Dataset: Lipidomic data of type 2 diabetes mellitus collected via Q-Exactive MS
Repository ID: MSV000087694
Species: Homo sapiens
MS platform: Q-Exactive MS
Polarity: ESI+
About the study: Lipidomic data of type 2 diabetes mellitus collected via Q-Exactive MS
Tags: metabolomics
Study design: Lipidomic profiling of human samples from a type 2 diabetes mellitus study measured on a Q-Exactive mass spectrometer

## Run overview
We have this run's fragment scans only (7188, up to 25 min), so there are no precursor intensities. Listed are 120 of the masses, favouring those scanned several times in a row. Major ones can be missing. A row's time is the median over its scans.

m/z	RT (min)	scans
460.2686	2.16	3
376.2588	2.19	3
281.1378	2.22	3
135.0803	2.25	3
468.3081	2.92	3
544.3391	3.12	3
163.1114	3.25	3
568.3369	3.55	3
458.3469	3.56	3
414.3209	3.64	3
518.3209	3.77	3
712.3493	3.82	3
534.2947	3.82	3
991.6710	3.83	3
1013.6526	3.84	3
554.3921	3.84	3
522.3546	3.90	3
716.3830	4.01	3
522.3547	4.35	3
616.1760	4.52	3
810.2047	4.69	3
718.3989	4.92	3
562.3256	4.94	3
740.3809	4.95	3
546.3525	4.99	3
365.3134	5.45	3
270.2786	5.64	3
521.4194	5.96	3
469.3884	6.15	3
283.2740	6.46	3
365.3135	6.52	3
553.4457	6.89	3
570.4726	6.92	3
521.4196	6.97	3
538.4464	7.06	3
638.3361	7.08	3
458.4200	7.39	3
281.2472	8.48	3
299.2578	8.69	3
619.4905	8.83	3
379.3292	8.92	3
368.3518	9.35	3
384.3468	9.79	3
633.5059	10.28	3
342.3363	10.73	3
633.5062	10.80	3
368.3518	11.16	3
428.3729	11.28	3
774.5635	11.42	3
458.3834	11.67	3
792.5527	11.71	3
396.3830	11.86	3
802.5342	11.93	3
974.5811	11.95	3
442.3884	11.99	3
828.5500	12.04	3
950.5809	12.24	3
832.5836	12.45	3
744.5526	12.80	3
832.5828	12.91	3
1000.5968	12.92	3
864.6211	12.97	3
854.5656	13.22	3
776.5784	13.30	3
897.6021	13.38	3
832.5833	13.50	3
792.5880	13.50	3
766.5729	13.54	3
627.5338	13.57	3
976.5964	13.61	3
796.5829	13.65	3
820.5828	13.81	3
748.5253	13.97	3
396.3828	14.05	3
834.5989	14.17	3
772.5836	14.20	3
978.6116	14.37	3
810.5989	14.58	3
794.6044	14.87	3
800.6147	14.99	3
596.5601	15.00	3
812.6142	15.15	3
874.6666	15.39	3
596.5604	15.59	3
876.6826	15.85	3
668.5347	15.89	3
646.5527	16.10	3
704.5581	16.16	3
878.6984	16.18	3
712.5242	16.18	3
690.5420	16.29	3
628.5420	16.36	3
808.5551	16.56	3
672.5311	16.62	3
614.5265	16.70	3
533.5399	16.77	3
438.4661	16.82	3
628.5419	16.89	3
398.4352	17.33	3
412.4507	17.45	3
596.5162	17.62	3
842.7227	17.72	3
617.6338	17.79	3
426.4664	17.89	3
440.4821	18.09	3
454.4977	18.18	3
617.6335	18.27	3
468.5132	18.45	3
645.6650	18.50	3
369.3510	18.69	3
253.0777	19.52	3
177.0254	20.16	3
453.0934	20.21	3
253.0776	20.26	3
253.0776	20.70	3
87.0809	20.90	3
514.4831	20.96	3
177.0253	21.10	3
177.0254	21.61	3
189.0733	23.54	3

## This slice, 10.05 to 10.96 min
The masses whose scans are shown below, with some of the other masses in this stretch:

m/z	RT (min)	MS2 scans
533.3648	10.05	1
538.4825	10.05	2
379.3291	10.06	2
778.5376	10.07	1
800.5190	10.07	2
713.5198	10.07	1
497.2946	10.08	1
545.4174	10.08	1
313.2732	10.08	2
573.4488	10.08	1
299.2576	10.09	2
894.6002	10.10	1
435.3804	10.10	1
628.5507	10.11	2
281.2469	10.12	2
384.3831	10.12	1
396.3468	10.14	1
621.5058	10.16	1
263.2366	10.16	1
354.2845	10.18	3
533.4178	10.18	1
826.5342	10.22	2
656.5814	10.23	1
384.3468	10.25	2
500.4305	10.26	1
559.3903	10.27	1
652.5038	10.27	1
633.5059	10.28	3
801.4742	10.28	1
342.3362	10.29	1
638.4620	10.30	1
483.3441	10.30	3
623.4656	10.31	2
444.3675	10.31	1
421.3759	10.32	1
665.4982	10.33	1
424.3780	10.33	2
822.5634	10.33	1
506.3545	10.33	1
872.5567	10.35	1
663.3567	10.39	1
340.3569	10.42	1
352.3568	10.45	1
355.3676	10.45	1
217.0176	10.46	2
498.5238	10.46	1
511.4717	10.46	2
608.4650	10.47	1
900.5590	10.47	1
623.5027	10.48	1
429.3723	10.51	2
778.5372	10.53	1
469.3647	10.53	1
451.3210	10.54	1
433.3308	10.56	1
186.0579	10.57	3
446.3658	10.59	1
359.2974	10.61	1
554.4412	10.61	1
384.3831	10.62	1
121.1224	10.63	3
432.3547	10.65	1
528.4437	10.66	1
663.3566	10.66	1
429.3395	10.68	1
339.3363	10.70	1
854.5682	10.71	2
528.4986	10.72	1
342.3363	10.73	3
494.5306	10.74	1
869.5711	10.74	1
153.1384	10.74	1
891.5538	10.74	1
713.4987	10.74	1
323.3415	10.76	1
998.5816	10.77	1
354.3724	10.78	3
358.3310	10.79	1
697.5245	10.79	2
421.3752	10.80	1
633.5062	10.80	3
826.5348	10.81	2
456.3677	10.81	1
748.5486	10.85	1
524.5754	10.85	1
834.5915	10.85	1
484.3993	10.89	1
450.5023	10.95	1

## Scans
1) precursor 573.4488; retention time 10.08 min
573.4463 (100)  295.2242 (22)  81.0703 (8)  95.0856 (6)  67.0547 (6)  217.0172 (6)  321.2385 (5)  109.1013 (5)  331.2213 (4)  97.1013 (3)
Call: Fragments with one fitting formula: 109.1013 C8H13+, 97.1013 C7H13+, 95.0856 C7H11+, 81.0703 C6H9+, 67.0547 C5H7+.

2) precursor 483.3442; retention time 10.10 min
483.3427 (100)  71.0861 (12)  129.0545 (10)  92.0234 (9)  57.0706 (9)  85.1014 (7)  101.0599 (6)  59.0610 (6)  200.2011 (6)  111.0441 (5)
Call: Ion C29H48NaO4+, likely [M+Na]+ of C29H48O4; structure open. Confidence 0.87. Likely class: Benzene and substituted derivatives. This ion alone may not settle the call.
Peak assignments:
  57.0706 C4H9+
  71.0861 C5H11+
  85.1014 C6H13+
  101.0599 C5H9O2+
  111.0441 C6H7O2+
  129.0545 C6H9O3+
  483.3427 C29H48NaO4+ (precursor)

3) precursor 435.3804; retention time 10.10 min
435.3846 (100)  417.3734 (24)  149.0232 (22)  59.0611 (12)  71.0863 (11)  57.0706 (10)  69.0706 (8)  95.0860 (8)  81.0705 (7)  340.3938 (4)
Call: Fragments with one fitting formula: 149.0232 C8H5O3+, 95.0860 C7H11+, 81.0705 C6H9+.

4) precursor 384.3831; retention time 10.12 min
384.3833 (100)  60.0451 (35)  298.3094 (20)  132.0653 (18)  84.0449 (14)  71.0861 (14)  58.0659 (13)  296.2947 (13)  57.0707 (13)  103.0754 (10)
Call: Ion C24H50NO2+, likely [M+H]+ of C24H49NO2; structure open. Confidence 0.71.
Peak assignments:
  57.0707 C4H9+
  58.0659 C3H8N+
  60.0451 C2H6NO+
  71.0861 C5H11+
  84.0449 C4H6NO+
  103.0754 C5H11O2+
  296.2947 C19H38NO+ (C5H12O lost)
  384.3833 C24H50NO2+ (precursor)

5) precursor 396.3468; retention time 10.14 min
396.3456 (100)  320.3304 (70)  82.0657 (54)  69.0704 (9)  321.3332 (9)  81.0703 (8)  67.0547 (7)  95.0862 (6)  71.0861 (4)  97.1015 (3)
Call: Fragments with one fitting formula: 97.1015 C7H13+, 95.0862 C7H11+, 82.0657 C5H8N+, 81.0703 C6H9+, 71.0861 C5H11+, 69.0704 C5H9+, 67.0547 C5H7+.

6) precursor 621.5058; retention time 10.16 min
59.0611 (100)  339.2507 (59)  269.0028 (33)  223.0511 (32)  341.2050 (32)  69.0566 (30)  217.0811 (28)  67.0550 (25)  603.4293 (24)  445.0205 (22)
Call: Unknown.

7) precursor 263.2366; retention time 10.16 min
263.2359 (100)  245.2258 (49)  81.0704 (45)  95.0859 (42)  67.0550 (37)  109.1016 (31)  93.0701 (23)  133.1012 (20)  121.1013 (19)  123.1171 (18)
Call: Composition C18H31O+; not identified further. Confidence 1.00. Likely class: Fatty Acyls.
Peak assignments:
  67.0550 C5H7+ (C13H24O lost)
  81.0704 C6H9+ (C12H22O lost)
  93.0701 C7H9+ (C11H22O lost)
  95.0859 C7H11+ (C11H20O lost)
  109.1016 C8H13+ (C10H18O lost)
  121.1013 C9H13+ (C9H18O lost)
  123.1171 C9H15+ (C9H16O lost)
  133.1012 C10H13+ (C8H18O lost)
  263.2359 C18H31O+ (precursor)

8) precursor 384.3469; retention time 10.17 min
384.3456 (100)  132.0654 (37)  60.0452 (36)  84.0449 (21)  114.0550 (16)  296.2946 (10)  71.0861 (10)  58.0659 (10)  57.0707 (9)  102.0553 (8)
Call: Fragments with one fitting formula: 132.0654 C5H10NO3+, 114.0550 C5H8NO2+, 102.0553 C4H8NO2+, 84.0449 C4H6NO+, 71.0861 C5H11+.

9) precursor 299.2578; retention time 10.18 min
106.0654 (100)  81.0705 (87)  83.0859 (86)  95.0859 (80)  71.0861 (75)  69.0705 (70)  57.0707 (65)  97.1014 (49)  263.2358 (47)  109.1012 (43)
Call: Composition C18H35O3+; not identified further. Confidence 1.00.
Structure candidates, most likely first:
  FA 18:1+1O, CCCCCCCCC1OC1CCCCCCCC(=O)O as [M+H]+: 25%
  9,10-Dihydroxystearic acid, CCCCCCCCC(O)C(O)CCCCCCCC(=O)O as [M+H-H2O]+: 5%
  something else: 70%
Peak assignments:
  57.0707 C4H9+
  69.0705 C5H9+
  71.0861 C5H11+
  81.0705 C6H9+
  83.0859 C6H11+
  95.0859 C7H11+
  97.1014 C7H13+
  109.1012 C8H13+ (C10H22O3 lost)

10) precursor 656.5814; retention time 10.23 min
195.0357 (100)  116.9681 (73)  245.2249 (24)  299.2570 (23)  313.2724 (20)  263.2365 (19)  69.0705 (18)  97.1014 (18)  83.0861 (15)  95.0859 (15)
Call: Ion formula probably C39H78NO6+. The call may need more than this one scan.

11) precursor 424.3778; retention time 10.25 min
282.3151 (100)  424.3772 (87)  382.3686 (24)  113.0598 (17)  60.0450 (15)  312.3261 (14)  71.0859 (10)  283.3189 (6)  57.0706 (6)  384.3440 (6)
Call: Ion formula probably C26H50NO3+. Confidence 0.70.
Peak assignments:
  57.0706 C4H9+
  60.0450 C2H6NO+
  71.0859 C5H11+
  113.0598 C6H9O2+
  282.3151 C19H40N+ (C7H10O3 lost)
  312.3261 C20H42NO+ (C6H8O2 lost)
  382.3686 C24H48NO2+ (C2H2O lost)
  424.3772 C26H50NO3+ (precursor)

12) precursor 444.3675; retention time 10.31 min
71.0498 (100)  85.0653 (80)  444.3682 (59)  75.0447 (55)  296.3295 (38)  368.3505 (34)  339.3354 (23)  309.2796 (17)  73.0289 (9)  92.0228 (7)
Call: Candidate ion formulas, none certain: C25H50NO5+, score 0.87. Assuming C25H50NO5+: fragment formulas: 309.2796 C20H37O2+, 85.0653 C5H9O+, 75.0447 C3H7O2+, 73.0289 C3H5O2+, 71.0498 C4H7O+.

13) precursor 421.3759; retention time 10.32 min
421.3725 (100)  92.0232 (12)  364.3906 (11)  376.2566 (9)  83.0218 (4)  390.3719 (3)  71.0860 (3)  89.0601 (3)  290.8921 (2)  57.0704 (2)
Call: Fragments with one fitting formula: 89.0601 C4H9O2+, 71.0860 C5H11+, 57.0704 C4H9+.

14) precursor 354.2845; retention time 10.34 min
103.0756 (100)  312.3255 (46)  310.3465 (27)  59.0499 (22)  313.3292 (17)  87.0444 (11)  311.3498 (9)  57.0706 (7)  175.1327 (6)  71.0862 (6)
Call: Ion C17H40NO6+, likely [M+NH4]+ of C17H36O6; structure open. Confidence 0.88. Likely class: Organooxygen compounds. This scan alone may not settle the call.
Structure candidates for C17H36O6 [M+NH4]+, most likely first:
  CCCCOCCOCCOCOCCOCCOCCCC: 38%
  something else: 62%
Peak assignments:
  57.0706 C4H9+
  59.0499 C3H7O+
  71.0862 C5H11+
  87.0444 C4H7O2+
  103.0756 C5H11O2+
  175.1327 C9H19O3+

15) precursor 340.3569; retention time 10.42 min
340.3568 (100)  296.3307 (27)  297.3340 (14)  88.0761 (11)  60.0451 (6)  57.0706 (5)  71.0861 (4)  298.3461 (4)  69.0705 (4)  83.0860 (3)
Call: Composition C22H46NO+; not identified further.

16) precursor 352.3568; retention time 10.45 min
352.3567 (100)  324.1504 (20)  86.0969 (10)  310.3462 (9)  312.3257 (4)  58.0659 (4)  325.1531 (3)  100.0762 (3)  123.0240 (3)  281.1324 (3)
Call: Fragments with one fitting formula: 100.0762 C5H10NO+, 86.0969 C5H12N+.

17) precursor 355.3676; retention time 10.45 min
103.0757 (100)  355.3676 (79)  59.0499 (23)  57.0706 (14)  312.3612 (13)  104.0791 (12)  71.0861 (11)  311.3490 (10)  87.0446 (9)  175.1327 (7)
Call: Composition C22H47N2O+; not identified further. This ion alone may not settle the call.

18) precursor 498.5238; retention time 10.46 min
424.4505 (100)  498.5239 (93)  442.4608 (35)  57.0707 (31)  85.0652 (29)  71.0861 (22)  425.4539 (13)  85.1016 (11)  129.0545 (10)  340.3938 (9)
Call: Composition C32H68NO2+; not identified further.

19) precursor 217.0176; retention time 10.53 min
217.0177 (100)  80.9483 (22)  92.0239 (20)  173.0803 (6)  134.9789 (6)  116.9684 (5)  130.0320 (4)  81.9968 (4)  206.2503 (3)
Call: Likely inorganic or metal-containing ion. This scan alone may not settle the call. Confidence 0.78.

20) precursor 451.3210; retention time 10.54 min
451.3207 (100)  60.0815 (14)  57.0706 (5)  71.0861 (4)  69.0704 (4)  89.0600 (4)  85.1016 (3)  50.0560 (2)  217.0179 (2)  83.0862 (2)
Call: Fragments with one fitting formula: 89.0600 C4H9O2+, 85.1016 C6H13+, 83.0862 C6H11+, 71.0861 C5H11+, 69.0704 C5H9+.

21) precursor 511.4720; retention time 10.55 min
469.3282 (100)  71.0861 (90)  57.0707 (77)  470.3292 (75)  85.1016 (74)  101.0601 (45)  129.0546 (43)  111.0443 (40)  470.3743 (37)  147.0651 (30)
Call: Composition C32H63O4+; not identified further. Confidence 0.99. Likely class: Fatty Acyls.
Peak assignments:
  57.0707 C4H9+
  71.0861 C5H11+
  85.1016 C6H13+
  101.0601 C5H9O2+
  111.0443 C6H7O2+
  129.0546 C6H9O3+
  147.0651 C6H11O4+

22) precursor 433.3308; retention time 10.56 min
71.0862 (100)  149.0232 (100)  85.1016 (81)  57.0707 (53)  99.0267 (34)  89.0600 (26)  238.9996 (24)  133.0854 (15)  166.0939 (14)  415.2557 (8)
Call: Ion C27H45O4+, likely [M+H]+ of C27H44O4; structure open. Confidence 0.88. Likely class: Benzene and substituted derivatives.
Structure candidates for C27H44O4 [M+H]+, most likely first:
  CC(C)CCCCCCCOC(=O)c1ccccc1C(=O)OCCCCCCC(C)C: 14%
  2-O-decyl 1-O-nonyl benzene-1,2-dicarboxylate, CCCCCCCCCCOC(=O)c1ccccc1C(=O)OCCCCCCCCC: 9%
  something else: 77%
Peak assignments:
  57.0707 C4H9+
  71.0862 C5H11+
  85.1016 C6H13+
  149.0232 C8H5O3+

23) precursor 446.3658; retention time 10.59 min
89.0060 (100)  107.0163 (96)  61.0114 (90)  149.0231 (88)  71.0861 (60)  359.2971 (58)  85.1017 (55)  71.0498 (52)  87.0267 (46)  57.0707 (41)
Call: Fragments with one fitting formula: 85.1017 C6H13+, 71.0861 C5H11+, 71.0498 C4H7O+.

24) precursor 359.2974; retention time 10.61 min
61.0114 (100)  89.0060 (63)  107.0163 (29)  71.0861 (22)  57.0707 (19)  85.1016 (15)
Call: [M+H]+ of C21H42O2S; a weak lead is octadecyl 3-sulfanylpropanoate, CCCCCCCCCCCCCCCCCCOC(=O)CCS or something close to it. Confidence 0.68.
Peak assignments:
  57.0707 C4H9+
  61.0114 C2H5S+
  71.0861 C5H11+
  85.1016 C6H13+
  89.0060 C3H5OS+
  107.0163 C3H7O2S+

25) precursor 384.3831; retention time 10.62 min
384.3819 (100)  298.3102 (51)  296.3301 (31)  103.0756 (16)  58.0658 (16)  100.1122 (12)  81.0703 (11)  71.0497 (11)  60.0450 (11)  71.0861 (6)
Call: Fragments with one fitting formula: 103.0756 C5H11O2+, 100.1122 C6H14N+, 81.0703 C6H9+, 71.0861 C5H11+, 71.0497 C4H7O+, 60.0450 C2H6NO+.

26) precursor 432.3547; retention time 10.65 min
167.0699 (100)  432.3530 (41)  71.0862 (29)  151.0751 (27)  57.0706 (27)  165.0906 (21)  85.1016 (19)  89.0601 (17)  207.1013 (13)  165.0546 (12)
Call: Ion formula probably C28H47O3+. What was isolated is the M+1 isotope of that ion. Confidence 0.82.

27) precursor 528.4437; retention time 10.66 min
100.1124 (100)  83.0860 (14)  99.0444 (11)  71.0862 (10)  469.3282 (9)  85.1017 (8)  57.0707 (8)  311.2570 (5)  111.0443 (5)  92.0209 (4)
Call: Candidate ion formulas, none certain: C31H62NO3S+, score 0.42. Fragments with one fitting formula: 100.1124 C6H14N+, 99.0444 C5H7O2+, 85.1017 C6H13+, 83.0860 C6H11+, 71.0862 C5H11+.

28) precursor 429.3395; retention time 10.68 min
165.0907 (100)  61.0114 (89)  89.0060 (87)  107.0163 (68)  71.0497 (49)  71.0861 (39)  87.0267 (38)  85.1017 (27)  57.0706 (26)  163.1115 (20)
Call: Fragments with one fitting formula: 85.1017 C6H13+, 71.0861 C5H11+, 71.0497 C4H7O+.

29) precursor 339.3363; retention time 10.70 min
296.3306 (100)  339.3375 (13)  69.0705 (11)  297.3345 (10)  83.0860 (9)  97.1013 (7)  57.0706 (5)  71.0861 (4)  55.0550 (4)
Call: Composition C21H43N2O+; not identified further.

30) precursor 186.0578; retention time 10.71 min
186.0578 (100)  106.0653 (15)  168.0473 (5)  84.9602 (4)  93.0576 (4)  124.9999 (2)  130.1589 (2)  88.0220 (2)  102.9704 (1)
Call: Ion formula probably C8H12NO2S+. Confidence 0.62.
Peak assignments:
  88.0220 C3H6NS+ (C5H6O2 lost)
  93.0576 C6H7N+•
  106.0653 C7H8N+ (CH4O2S lost)
  168.0473 C8H10NOS+ (H2O lost)
  186.0578 C8H12NO2S+ (precursor)

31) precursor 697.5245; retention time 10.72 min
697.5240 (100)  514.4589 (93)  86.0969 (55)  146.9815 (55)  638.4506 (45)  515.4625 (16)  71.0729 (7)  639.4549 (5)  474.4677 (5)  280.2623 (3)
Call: Lipid SM 32:1;O2 (C37H75N2O6P, [M+Na]+); chains and positions are not fixed. Confidence 0.99.
Peak assignments:
  86.0969 C5H12N+
  146.9815 C2H5NaO4P+
  474.4677 C32H60NO+
  514.4589 C32H61NNaO2+ (C5H14NO4P lost)
  697.5240 C37H75N2NaO6P+ (precursor)

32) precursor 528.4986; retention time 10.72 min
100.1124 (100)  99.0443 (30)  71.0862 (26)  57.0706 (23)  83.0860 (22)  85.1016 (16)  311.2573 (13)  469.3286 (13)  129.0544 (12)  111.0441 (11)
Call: Composition C32H66NO4+; not identified further. Confidence 0.92. Likely class: Fatty Acyls. This scan alone may not settle the call.
Peak assignments:
  57.0706 C4H9+
  71.0862 C5H11+
  83.0860 C6H11+
  85.1016 C6H13+
  99.0443 C5H7O2+
  111.0441 C6H7O2+
  129.0544 C6H9O3+

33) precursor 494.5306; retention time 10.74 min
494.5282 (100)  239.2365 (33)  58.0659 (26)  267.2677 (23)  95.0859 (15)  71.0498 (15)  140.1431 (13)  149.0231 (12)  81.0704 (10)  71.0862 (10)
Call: Fragments with one fitting formula: 95.0859 C7H11+, 81.0704 C6H9+, 71.0862 C5H11+, 71.0498 C4H7O+.

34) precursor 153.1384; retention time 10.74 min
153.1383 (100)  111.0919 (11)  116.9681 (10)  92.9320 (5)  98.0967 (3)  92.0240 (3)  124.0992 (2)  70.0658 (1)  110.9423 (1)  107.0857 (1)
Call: Composition C9H17N2+; not identified further.

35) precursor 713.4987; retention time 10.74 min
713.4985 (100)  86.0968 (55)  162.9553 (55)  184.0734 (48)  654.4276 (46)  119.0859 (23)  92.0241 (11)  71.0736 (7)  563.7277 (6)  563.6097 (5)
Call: Elutes with scan 31, and the two masses fit one molecule, C37H75N2O6P, as [M+Na]+ there and [M+K]+ here. A weak lead: SM 32:1;O2, C37H75N2O6P, [M+K]+. This scan alone may not settle the call. Confidence 0.67.
Peak assignments:
  86.0968 C5H12N+
  119.0859 C9H11+
  654.4276 C34H66KNO6P+ (C3H9N lost)
  713.4985 C37H75KN2O6P+ (precursor)

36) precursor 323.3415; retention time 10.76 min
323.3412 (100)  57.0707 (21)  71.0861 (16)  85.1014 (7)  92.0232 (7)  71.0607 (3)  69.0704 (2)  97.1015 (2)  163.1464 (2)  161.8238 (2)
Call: Ion C21H43N2+, likely [M+H]+ of C21H42N2; structure open. Confidence 0.90.
Structure candidates for C21H42N2 [M+H]+, most likely first:
  3-(octadecylamino)propanenitrile, CCCCCCCCCCCCCCCCCCNCCC#N: 25%
  something else: 75%
Peak assignments:
  57.0707 C4H9+
  69.0704 C5H9+
  71.0607 C3H7N2+
  71.0861 C5H11+
  85.1014 C6H13+
  97.1015 C7H13+
  323.3412 C21H43N2+ (precursor)

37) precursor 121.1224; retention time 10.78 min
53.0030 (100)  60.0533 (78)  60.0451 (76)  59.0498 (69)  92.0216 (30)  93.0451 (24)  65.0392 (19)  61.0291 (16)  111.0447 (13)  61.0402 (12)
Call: No annotation.

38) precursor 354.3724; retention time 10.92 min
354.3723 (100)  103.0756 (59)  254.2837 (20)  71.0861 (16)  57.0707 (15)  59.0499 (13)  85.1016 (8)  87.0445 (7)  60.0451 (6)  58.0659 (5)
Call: Fragments with one fitting formula: 103.0756 C5H11O2+, 87.0445 C4H7O2+, 85.1016 C6H13+, 71.0861 C5H11+.

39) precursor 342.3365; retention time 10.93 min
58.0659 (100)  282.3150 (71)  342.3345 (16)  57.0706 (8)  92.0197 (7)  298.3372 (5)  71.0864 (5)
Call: Ion C21H44NO2+, likely [M+H]+ of C21H43NO2; structure open. Confidence 0.87.
Peak assignments:
  57.0706 C4H9+
  58.0659 C3H8N+
  71.0864 C5H11+
  342.3345 C21H44NO2+ (precursor)

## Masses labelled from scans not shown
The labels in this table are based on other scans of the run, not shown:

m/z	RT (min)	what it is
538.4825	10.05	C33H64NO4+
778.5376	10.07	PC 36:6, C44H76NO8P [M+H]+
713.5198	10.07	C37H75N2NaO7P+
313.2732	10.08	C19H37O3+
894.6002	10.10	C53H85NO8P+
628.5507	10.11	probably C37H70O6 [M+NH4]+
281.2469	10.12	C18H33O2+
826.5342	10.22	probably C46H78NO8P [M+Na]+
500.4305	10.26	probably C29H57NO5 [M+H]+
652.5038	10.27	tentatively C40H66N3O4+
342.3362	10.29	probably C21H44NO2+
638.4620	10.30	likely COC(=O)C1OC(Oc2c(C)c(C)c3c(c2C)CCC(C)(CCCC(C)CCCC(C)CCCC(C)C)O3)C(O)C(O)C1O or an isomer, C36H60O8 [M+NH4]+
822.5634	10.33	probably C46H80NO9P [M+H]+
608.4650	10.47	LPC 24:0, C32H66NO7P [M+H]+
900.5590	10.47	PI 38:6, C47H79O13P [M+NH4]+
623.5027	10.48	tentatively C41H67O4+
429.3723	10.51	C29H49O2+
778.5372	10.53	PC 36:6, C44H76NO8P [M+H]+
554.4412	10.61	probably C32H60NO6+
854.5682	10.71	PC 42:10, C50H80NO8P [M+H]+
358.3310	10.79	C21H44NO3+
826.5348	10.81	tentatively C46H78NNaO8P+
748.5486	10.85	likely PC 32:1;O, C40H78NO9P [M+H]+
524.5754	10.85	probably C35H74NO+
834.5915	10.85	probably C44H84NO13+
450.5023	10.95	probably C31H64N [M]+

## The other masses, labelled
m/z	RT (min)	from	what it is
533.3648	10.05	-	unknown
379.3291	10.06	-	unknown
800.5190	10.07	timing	probably [M+Na]+ of the molecule that gives 778.5376 (PC 36:6)
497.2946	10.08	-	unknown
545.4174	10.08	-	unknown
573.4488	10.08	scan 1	unknown
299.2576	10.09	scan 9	C18H35O3+
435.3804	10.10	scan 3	unknown
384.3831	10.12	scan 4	probably C24H49NO2 [M+H]+
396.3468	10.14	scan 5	unknown
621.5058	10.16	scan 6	unknown
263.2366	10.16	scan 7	C18H31O+
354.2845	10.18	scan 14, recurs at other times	probably C17H36O6 [M+NH4]+ (perhaps background, or a peak's tail)
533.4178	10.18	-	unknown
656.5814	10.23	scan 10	tentatively C39H78NO6+
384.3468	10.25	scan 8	unknown
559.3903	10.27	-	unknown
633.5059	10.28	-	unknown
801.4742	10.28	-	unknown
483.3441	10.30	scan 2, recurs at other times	probably C29H48O4 [M+Na]+ (perhaps background, or a peak's tail)
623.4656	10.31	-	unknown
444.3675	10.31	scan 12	unknown
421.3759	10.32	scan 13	unknown
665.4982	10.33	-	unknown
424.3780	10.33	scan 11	tentatively C26H50NO3+
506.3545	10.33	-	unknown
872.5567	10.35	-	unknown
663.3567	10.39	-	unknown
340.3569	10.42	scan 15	probably C22H46NO+
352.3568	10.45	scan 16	unknown
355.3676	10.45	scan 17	probably C22H47N2O+
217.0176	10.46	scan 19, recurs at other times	probably an inorganic or metal-containing ion (perhaps background, or a peak's tail)
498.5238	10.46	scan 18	probably C32H68NO2+
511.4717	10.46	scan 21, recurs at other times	C32H63O4+ (perhaps background, or a peak's tail)
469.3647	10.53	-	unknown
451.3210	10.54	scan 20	unknown
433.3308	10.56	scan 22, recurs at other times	probably C27H44O4 [M+H]+ (perhaps background, or a peak's tail)
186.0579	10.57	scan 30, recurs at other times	tentatively C8H12NO2S+ (perhaps background, or a peak's tail)
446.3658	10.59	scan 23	unknown
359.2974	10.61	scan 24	tentatively octadecyl 3-sulfanylpropanoate or an isomer, C21H42O2S [M+H]+
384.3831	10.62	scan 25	unknown
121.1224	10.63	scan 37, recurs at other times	unknown (perhaps background, or a peak's tail)
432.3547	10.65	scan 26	perhaps an isotope peak of C28H47O3+
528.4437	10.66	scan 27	unknown
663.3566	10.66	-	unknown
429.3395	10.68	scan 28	unknown
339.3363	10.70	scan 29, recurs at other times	probably C21H43N2O+ (perhaps background, or a peak's tail)
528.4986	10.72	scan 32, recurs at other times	probably C32H66NO4+ (perhaps background, or a peak's tail)
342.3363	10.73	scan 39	probably C21H43NO2 [M+H]+
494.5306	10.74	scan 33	unknown
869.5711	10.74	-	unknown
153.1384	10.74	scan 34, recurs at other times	probably C9H17N2+ (perhaps background, or a peak's tail)
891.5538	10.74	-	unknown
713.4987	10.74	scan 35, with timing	probably [M+K]+ of the molecule that gives 697.5245 (SM 32:1;O2)
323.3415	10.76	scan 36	probably C21H42N2 [M+H]+
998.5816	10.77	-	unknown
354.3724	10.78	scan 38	unknown
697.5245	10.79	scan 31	SM 32:1;O2, C37H75N2O6P [M+Na]+
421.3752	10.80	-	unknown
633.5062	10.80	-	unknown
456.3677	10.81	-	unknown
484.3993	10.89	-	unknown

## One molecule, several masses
- At 10.07 min, 2 masses probably come from one molecule, PC 36:6 (C44H76NO8P): 778.5376 [M+H]+ and 800.5190 [M+Na]+.
- At 10.79 min, 2 masses probably come from one molecule, SM 32:1;O2 (C37H75N2O6P): 697.5245 [M+Na]+ and 713.4987 [M+K]+.